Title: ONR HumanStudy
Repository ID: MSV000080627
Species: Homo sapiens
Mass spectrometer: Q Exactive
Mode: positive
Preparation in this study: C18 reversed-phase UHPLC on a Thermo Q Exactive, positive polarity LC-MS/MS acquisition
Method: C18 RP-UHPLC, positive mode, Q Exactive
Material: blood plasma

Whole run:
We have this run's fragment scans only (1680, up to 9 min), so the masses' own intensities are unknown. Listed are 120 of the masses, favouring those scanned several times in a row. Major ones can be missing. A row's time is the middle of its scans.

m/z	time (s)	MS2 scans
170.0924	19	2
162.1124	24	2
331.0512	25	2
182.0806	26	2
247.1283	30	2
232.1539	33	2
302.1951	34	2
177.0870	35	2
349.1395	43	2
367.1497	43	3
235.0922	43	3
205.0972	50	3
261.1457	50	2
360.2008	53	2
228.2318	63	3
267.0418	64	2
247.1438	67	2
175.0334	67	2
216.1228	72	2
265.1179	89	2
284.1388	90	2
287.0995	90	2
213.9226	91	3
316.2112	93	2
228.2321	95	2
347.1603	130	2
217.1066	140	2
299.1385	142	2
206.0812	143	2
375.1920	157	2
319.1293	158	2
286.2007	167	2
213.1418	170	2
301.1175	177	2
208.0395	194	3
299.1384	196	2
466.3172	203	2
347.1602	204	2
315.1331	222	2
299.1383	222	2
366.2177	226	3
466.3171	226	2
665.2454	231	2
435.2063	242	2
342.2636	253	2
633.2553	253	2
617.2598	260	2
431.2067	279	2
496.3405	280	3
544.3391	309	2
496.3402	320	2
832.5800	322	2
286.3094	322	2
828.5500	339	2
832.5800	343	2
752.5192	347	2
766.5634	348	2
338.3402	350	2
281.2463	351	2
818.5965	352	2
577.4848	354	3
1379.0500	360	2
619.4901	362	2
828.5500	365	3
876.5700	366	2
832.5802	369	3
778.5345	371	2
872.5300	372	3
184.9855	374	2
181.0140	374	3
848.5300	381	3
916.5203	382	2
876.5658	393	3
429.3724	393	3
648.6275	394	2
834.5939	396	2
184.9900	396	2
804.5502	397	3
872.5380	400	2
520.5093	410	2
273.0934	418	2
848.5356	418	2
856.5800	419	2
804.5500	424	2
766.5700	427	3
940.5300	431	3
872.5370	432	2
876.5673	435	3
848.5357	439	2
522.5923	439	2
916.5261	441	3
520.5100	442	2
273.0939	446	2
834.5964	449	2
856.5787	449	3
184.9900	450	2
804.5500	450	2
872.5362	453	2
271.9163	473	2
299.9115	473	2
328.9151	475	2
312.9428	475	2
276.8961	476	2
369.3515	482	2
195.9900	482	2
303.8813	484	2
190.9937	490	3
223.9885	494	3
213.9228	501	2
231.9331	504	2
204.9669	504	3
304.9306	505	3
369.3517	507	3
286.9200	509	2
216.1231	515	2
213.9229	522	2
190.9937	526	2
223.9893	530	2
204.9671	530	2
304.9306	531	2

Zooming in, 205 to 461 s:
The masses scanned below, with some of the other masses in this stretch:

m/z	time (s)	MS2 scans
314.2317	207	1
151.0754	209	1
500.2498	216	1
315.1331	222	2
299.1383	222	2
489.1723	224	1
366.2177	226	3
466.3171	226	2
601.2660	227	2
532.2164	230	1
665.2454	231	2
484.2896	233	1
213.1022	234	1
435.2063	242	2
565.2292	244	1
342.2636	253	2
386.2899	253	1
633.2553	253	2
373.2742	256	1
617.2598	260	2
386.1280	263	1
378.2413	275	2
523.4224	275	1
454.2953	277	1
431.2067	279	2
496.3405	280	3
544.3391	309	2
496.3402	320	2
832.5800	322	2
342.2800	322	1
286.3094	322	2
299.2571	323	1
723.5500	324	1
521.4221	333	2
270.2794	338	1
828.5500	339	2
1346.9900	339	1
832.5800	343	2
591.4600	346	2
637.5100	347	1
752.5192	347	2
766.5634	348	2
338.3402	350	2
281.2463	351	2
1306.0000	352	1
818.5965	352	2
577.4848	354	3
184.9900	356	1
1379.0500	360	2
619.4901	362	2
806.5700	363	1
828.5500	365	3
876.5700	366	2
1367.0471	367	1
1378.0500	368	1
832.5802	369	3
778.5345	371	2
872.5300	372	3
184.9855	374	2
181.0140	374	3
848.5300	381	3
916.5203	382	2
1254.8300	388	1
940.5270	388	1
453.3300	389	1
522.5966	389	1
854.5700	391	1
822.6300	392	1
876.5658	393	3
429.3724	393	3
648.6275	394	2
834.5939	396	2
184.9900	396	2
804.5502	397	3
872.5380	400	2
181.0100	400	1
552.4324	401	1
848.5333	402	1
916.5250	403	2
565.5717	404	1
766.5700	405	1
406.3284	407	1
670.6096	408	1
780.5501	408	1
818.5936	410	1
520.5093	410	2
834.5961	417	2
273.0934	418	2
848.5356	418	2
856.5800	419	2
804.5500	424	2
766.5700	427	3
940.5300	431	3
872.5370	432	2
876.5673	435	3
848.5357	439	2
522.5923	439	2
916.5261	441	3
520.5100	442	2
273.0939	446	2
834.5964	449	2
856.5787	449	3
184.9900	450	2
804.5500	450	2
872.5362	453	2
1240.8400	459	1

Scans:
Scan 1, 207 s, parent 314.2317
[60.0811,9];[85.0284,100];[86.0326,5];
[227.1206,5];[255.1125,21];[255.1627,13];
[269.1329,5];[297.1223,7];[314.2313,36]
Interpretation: Assigned product ions: 85.0284 C4H5O2+, 60.0811 C3H10N+. Ion formula C17H32NO4+; adduct and structure open. Class: Fatty Acyls.

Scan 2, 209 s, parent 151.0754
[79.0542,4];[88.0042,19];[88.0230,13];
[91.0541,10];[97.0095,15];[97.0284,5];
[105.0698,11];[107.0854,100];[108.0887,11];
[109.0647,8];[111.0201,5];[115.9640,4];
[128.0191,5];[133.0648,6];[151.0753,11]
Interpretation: Assigned ions: 107.0854 C8H11+, 105.0698 C8H9+, 91.0541 C7H7+. C9H11O2+; most likely C9H10O2 as [M+H]+. No structure assigned. Class: Benzene and substituted derivatives.
Possible structures for C9H10O2 [M+H]+ (probability): 0.21 3,4-Dimethylbenzoic acid, Cc1ccc(C(=O)O)cc1C; 0.08 2,3-dimethylbenzoic acid, Cc1cccc(C(=O)O)c1C; 0.08 3,5-dimethylbenzoic acid, Cc1cc(C)cc(C(=O)O)c1; 0.05 2,4-dimethylbenzoic acid, Cc1ccc(C(=O)O)c(C)c1; 0.58 other

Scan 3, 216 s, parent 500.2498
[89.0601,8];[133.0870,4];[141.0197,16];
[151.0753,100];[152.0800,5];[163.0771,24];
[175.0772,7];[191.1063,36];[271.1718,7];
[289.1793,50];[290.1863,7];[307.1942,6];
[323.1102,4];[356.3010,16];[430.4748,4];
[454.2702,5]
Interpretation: C24H38NO10+; most likely C24H34O10 as [M+NH4]+. No structure assigned.

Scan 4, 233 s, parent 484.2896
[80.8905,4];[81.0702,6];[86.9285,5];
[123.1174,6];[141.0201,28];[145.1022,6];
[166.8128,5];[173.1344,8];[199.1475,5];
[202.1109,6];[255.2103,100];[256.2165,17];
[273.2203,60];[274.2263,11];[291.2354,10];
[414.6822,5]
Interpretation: Ion formula C25H42NO8+; adduct and structure open. Class: Steroids and steroid derivatives.

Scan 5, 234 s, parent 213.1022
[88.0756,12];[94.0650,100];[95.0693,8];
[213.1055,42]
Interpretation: Best structure, with high confidence: 1,3-Diphenylurea, O=C(Nc1ccccc1)Nc1ccccc1 (C13H12N2O, [M+H]+). Class: Benzene and substituted derivatives.
Possible structures for C13H12N2O [M+H]+ (probability): 0.98 1,3-Diphenylurea, O=C(Nc1ccccc1)Nc1ccccc1; 0.02 other

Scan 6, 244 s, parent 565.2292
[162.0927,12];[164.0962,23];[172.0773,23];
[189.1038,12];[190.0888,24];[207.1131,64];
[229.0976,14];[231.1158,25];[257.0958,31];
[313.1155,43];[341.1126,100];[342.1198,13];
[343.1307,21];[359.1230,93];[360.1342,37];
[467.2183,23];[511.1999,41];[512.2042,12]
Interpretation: Fragment formulas: 511.1999 C32H26F3N2O+, 189.1038 C8H14FN2O2+. Formula only (level 4): C32H31F3N2O4, [M+H]+.

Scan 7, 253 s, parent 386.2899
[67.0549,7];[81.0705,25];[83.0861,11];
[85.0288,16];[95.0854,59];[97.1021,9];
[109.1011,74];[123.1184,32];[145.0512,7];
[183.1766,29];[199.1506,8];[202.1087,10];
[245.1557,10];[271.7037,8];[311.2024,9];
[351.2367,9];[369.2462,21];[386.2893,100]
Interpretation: Ion formula C21H40NO5+; adduct and structure open.

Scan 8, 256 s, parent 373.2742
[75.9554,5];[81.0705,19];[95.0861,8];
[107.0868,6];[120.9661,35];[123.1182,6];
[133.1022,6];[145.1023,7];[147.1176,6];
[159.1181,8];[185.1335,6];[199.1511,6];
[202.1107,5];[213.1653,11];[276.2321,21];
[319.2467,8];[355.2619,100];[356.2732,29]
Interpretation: Fragment formulas: 355.2619 C24H35O2+, 213.1653 C16H21+, 147.1176 C11H15+, 145.1023 C11H13+, 95.0861 C7H11+, 81.0705 C6H9+. Ion formula C24H37O3+; adduct and structure open.

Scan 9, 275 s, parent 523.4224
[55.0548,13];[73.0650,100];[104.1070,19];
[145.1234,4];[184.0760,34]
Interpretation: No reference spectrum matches. Ranked ion formulas (unconfirmed): C34H55N2O2+, score 0.13. Low-mass fragments fit 104.1070 C5H14NO+, 55.0548 C4H7+. Commonly read as 104.1070 (choline), though other structures fit.

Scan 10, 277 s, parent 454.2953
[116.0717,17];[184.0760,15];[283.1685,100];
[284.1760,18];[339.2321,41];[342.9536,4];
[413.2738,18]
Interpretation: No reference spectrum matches. Ranked ion formulas (unconfirmed): C28H40NO4+, score 0.75. The first would be C28H39NO4 as [M+H]+. Under C28H40NO4+: assigned product ions: 339.2321 C23H31O2+, 283.1685 C19H23O2+, 184.0760 C12H10NO+, 116.0717 C5H10NO2+.

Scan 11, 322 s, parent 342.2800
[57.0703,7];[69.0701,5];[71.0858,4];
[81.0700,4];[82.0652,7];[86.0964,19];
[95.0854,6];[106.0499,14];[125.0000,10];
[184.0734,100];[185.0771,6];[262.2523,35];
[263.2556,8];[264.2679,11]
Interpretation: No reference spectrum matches. No formula scored well. Low-mass fragments fit 106.0499 C3H8NO3+, 95.0854 C7H11+, 86.0964 C5H12N+, 82.0652 C5H8N+, 57.0703 C4H9+.

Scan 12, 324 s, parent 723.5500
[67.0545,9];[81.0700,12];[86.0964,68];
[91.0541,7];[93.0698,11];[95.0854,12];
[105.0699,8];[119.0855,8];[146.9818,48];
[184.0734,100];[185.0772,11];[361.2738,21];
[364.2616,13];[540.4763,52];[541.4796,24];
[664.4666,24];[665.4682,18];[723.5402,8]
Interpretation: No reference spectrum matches. No formula scored well. Low-mass fragments fit 95.0854 C7H11+, 93.0698 C7H9+, 86.0964 C5H12N+, 81.0700 C6H9+, 67.0545 C5H7+.

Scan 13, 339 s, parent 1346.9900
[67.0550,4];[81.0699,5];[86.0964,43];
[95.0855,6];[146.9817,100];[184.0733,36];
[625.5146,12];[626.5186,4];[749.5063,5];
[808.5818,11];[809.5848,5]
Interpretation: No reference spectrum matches. No formula scored well. Low-mass fragments fit 95.0855 C7H11+, 86.0964 C5H12N+, 81.0699 C6H9+.

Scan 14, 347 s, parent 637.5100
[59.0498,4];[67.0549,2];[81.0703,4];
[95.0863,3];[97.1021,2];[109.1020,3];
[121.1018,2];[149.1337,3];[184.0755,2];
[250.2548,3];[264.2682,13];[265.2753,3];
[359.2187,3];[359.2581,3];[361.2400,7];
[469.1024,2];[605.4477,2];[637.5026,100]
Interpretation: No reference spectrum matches. No formula scored well. Low-mass fragments fit 109.1020 C8H13+, 97.1021 C7H13+, 95.0863 C7H11+, 81.0703 C6H9+, 59.0498 C3H7O+.

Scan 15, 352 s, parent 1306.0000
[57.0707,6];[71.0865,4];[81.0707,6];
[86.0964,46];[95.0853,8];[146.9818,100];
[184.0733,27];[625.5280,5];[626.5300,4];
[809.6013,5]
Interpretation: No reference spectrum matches. No formula scored well. Low-mass fragments fit 95.0853 C7H11+, 86.0964 C5H12N+, 81.0707 C6H9+, 57.0707 C4H9+.

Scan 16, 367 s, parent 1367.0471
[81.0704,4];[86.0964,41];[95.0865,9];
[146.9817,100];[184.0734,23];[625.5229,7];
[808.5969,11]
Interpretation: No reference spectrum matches. No formula scored well. Low-mass fragments fit 95.0865 C7H11+, 86.0964 C5H12N+.

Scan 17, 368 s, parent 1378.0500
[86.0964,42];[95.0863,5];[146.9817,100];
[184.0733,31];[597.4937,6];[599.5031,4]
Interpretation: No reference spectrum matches. No formula scored well. Low-mass fragments fit 95.0863 C7H11+, 86.0964 C5H12N+.

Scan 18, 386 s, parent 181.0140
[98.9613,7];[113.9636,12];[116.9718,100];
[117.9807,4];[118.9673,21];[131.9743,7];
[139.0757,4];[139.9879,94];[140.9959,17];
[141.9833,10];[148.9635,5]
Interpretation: Likely inorganic or metal-containing ion.

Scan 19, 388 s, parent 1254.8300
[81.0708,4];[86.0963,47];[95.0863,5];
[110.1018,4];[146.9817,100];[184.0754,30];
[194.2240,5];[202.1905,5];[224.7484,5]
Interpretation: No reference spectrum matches. No formula scored well. Low-mass fragments fit 95.0863 C7H11+, 86.0963 C5H12N+.

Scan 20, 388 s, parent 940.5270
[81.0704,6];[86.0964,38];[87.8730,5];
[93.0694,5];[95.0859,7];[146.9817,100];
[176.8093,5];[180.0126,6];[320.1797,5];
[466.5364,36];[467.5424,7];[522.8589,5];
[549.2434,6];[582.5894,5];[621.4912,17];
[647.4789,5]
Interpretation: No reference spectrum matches. No formula scored well. Low-mass fragments fit 95.0859 C7H11+, 86.0964 C5H12N+, 81.0704 C6H9+. Commonly read as 86.0964 (leucine or isoleucine immonium), though other structures fit.

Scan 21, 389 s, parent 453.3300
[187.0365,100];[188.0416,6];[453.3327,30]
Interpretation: Tentative composition C28H46NaO3+. Another ion of the same compound would help confirm this.

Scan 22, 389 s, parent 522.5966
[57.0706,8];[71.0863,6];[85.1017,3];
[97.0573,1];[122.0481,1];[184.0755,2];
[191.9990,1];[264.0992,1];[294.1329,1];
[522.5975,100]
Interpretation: Tentative composition C36H76N+. Class: Organonitrogen compounds. This scan alone may not settle the call.

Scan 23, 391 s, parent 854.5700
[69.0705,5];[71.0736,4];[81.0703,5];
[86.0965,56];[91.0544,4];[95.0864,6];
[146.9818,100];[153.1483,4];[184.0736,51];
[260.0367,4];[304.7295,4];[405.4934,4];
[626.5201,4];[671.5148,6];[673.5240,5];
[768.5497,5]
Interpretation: Peaks explained: 146.9818 C2H5NaO4P+, 86.0965 C5H12N+. Tentatively the lipid PC 40:7 (C48H82NO8P, [M+Na]+).

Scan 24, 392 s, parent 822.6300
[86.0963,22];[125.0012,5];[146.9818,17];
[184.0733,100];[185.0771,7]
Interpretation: Assigned product ions: 184.0733 C5H15NO4P+, 86.0963 C5H12N+. Probably PC O-40:5, C48H88NO7P, as [M+H]+.

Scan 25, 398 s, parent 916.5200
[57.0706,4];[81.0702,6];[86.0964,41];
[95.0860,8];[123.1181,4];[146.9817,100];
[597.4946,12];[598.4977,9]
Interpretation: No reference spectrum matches. No formula scored well. Low-mass fragments fit 95.0860 C7H11+, 86.0964 C5H12N+, 81.0702 C6H9+. Commonly read as 86.0964 (leucine or isoleucine immonium), though other structures fit.

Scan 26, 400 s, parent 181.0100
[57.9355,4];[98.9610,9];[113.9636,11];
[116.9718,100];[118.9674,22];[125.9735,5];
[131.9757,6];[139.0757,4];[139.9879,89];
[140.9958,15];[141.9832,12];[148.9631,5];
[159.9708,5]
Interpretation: Likely inorganic or metal-containing ion. This scan alone may not settle the call.

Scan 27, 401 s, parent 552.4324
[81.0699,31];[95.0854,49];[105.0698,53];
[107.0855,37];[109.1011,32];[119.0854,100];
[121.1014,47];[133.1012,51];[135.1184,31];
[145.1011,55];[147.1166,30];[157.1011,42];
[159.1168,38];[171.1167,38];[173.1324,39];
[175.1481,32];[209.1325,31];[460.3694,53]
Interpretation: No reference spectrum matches. No formula scored well. Low-mass fragments fit 145.1011 C11H13+, 133.1012 C10H13+, 119.0854 C9H11+, 105.0698 C8H9+, 95.0854 C7H11+.

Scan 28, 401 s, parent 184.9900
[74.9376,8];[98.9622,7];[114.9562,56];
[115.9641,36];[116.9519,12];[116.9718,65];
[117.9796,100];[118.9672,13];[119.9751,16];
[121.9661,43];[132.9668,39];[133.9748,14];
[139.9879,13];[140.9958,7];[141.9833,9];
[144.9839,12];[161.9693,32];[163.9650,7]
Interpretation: Likely inorganic or metal-containing ion.

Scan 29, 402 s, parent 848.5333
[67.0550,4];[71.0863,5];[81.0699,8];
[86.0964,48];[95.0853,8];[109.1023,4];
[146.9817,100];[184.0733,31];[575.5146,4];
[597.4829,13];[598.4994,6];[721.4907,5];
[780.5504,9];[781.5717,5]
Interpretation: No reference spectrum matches. No formula scored well. Low-mass fragments fit 95.0853 C7H11+, 86.0964 C5H12N+, 81.0699 C6H9+, 71.0863 C5H11+.

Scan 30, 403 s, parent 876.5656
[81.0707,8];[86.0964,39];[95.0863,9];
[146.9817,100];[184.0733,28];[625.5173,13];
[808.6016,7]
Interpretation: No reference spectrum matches. No formula scored well. Low-mass fragments fit 95.0863 C7H11+, 86.0964 C5H12N+, 81.0707 C6H9+.

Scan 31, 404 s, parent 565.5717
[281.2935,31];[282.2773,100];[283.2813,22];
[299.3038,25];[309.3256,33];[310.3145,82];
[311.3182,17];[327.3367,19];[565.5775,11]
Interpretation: Peaks explained: 327.3367 C20H43N2O+, 309.3256 C20H41N2+, 299.3038 C18H39N2O+, 282.2773 C18H36NO+, 281.2935 C18H37N2+. Likely N-[2-(hexadecanoylamino)ethyl]octadecanamide, CCCCCCCCCCCCCCCCCC(=O)NCCNC(=O)CCCCCCCCCCCCCCC or a close isomer (C36H72N2O2, [M+H]+). Class: Fatty Acyls.

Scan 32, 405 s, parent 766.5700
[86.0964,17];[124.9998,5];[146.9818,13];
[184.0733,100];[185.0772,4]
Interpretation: Tentative composition C44H81NO7P+. Class: Glycerophospholipids.

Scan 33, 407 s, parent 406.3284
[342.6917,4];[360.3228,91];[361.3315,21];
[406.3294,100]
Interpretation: Tentative composition C25H44NO3+. This scan alone may not settle the call.

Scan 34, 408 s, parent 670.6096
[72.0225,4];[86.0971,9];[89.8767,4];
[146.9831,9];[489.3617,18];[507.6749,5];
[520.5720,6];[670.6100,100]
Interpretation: Ion formula C42H81NNaO3+; adduct and structure open. Another ion of the same compound would help confirm this.

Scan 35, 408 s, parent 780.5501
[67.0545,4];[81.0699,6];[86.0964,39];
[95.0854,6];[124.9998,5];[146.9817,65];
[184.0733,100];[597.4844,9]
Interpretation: Peaks explained: 184.0733 C5H15NO4P+, 124.9998 C2H6O4P+, 95.0854 C7H11+, 86.0964 C5H12N+, 81.0699 C6H9+, 67.0545 C5H7+. Tentatively the lipid PC 36:5 (C44H78NO8P, [M+H]+).

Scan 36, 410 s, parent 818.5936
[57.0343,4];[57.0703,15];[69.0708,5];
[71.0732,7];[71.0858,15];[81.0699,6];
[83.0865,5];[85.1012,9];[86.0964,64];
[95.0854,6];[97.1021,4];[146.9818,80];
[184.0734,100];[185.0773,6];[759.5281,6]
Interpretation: Assigned ions: 184.0734 C5H15NO4P+, 86.0964 C5H12N+. Tentatively the lipid PC 36:2;O2 (C44H84NO10P, [M+H]+).

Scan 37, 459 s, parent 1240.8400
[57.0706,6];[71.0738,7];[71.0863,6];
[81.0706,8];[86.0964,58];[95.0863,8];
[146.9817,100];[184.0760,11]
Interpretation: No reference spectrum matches. No formula scored well. Low-mass fragments fit 95.0863 C7H11+, 86.0964 C5H12N+, 81.0706 C6H9+, 71.0863 C5H11+, 57.0706 C4H9+.

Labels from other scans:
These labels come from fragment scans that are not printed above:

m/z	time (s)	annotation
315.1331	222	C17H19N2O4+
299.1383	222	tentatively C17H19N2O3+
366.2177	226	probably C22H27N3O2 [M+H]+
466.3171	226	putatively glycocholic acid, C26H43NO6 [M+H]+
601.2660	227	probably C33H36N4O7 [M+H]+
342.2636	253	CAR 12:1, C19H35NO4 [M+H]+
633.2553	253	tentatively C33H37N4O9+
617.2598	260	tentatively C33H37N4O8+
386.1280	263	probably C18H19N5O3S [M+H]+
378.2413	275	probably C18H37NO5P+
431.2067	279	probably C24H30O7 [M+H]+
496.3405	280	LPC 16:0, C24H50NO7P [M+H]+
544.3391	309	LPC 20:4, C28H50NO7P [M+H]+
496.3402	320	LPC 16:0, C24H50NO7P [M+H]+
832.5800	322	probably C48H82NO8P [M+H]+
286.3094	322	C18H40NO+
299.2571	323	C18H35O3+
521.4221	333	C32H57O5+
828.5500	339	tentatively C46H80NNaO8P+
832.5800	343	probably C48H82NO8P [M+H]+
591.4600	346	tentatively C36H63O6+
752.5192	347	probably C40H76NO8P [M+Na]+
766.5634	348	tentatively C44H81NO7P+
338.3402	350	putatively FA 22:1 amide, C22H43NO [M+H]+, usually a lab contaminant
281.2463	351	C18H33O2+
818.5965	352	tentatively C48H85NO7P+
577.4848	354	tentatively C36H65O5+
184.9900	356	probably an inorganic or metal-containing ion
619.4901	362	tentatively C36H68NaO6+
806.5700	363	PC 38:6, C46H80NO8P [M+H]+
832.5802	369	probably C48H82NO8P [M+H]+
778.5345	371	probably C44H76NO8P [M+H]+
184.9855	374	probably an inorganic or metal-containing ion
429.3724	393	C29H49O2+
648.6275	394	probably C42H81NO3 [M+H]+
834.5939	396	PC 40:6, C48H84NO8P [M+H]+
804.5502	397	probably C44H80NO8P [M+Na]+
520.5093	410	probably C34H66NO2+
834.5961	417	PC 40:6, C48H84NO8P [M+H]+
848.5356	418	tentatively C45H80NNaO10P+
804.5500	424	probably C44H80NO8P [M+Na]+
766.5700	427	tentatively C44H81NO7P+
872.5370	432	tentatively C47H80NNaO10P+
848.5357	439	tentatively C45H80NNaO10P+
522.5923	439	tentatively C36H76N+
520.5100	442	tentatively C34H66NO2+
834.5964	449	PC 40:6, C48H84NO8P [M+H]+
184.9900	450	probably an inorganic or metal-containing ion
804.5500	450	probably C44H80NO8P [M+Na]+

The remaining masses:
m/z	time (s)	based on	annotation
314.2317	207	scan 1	C17H32NO4+
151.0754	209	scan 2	probably C9H10O2 [M+H]+
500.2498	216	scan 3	probably C24H34O10 [M+NH4]+
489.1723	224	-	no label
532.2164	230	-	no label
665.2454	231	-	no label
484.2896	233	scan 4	C25H42NO8+
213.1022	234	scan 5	1,3-Diphenylurea, C13H12N2O [M+H]+, usually a lab contaminant
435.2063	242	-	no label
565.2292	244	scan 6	probably C32H31F3N2O4 [M+H]+
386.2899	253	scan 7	C21H40NO5+
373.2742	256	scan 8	C24H37O3+
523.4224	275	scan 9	no label
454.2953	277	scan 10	no label
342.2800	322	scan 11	no label
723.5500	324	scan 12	no label
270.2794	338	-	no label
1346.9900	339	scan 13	no label
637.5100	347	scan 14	no label
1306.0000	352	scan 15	no label
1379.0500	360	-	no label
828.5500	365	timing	probably [M+Na]+ of the molecule that gives 806.5700 (PC 38:6)
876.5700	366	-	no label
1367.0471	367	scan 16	no label
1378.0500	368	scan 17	no label
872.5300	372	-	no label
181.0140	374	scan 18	probably an inorganic or metal-containing ion
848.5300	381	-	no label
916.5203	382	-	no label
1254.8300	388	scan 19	no label
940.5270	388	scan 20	no label
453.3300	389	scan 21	tentatively C28H46NaO3+
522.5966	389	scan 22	tentatively C36H76N+
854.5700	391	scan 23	tentatively PC 40:7, C48H82NO8P [M+Na]+
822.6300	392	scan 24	likely PC O-40:5, C48H88NO7P [M+H]+
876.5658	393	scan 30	no label
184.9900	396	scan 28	probably an inorganic or metal-containing ion
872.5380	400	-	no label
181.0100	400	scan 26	probably an inorganic or metal-containing ion
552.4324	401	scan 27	no label
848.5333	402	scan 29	no label
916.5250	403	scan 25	no label
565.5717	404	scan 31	likely N-[2-(hexadecanoylamino)ethyl]octadecanamide or an isomer, C36H72N2O2 [M+H]+, usually a lab contaminant
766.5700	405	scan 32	tentatively C44H81NO7P+
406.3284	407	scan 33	tentatively C25H44NO3+
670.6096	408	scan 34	probably C42H81NNaO3+
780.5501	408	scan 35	tentatively PC 36:5, C44H78NO8P [M+H]+
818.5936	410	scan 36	tentatively PC 36:2;O2, C44H84NO10P [M+H]+
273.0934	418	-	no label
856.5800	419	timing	probably [M+Na]+ of the molecule that gives 834.5961 (PC 40:6)
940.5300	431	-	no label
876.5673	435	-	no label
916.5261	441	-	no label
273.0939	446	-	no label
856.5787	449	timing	probably [M+Na]+ of the molecule that gives 834.5964 (PC 40:6)
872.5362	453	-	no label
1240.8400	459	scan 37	no label

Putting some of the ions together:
- At 363 s, 2 masses probably come from one molecule, PC 38:6 (C46H80NO8P): 806.5700 [M+H]+ and 828.5500 [M+Na]+.
- At 417 s, 2 masses probably come from one molecule, PC 40:6 (C48H84NO8P): 834.5961 [M+H]+ and 856.5800 [M+Na]+.
- At 449 s, 2 masses probably come from one molecule, PC 40:6 (C48H84NO8P): 834.5964 [M+H]+ and 856.5787 [M+Na]+.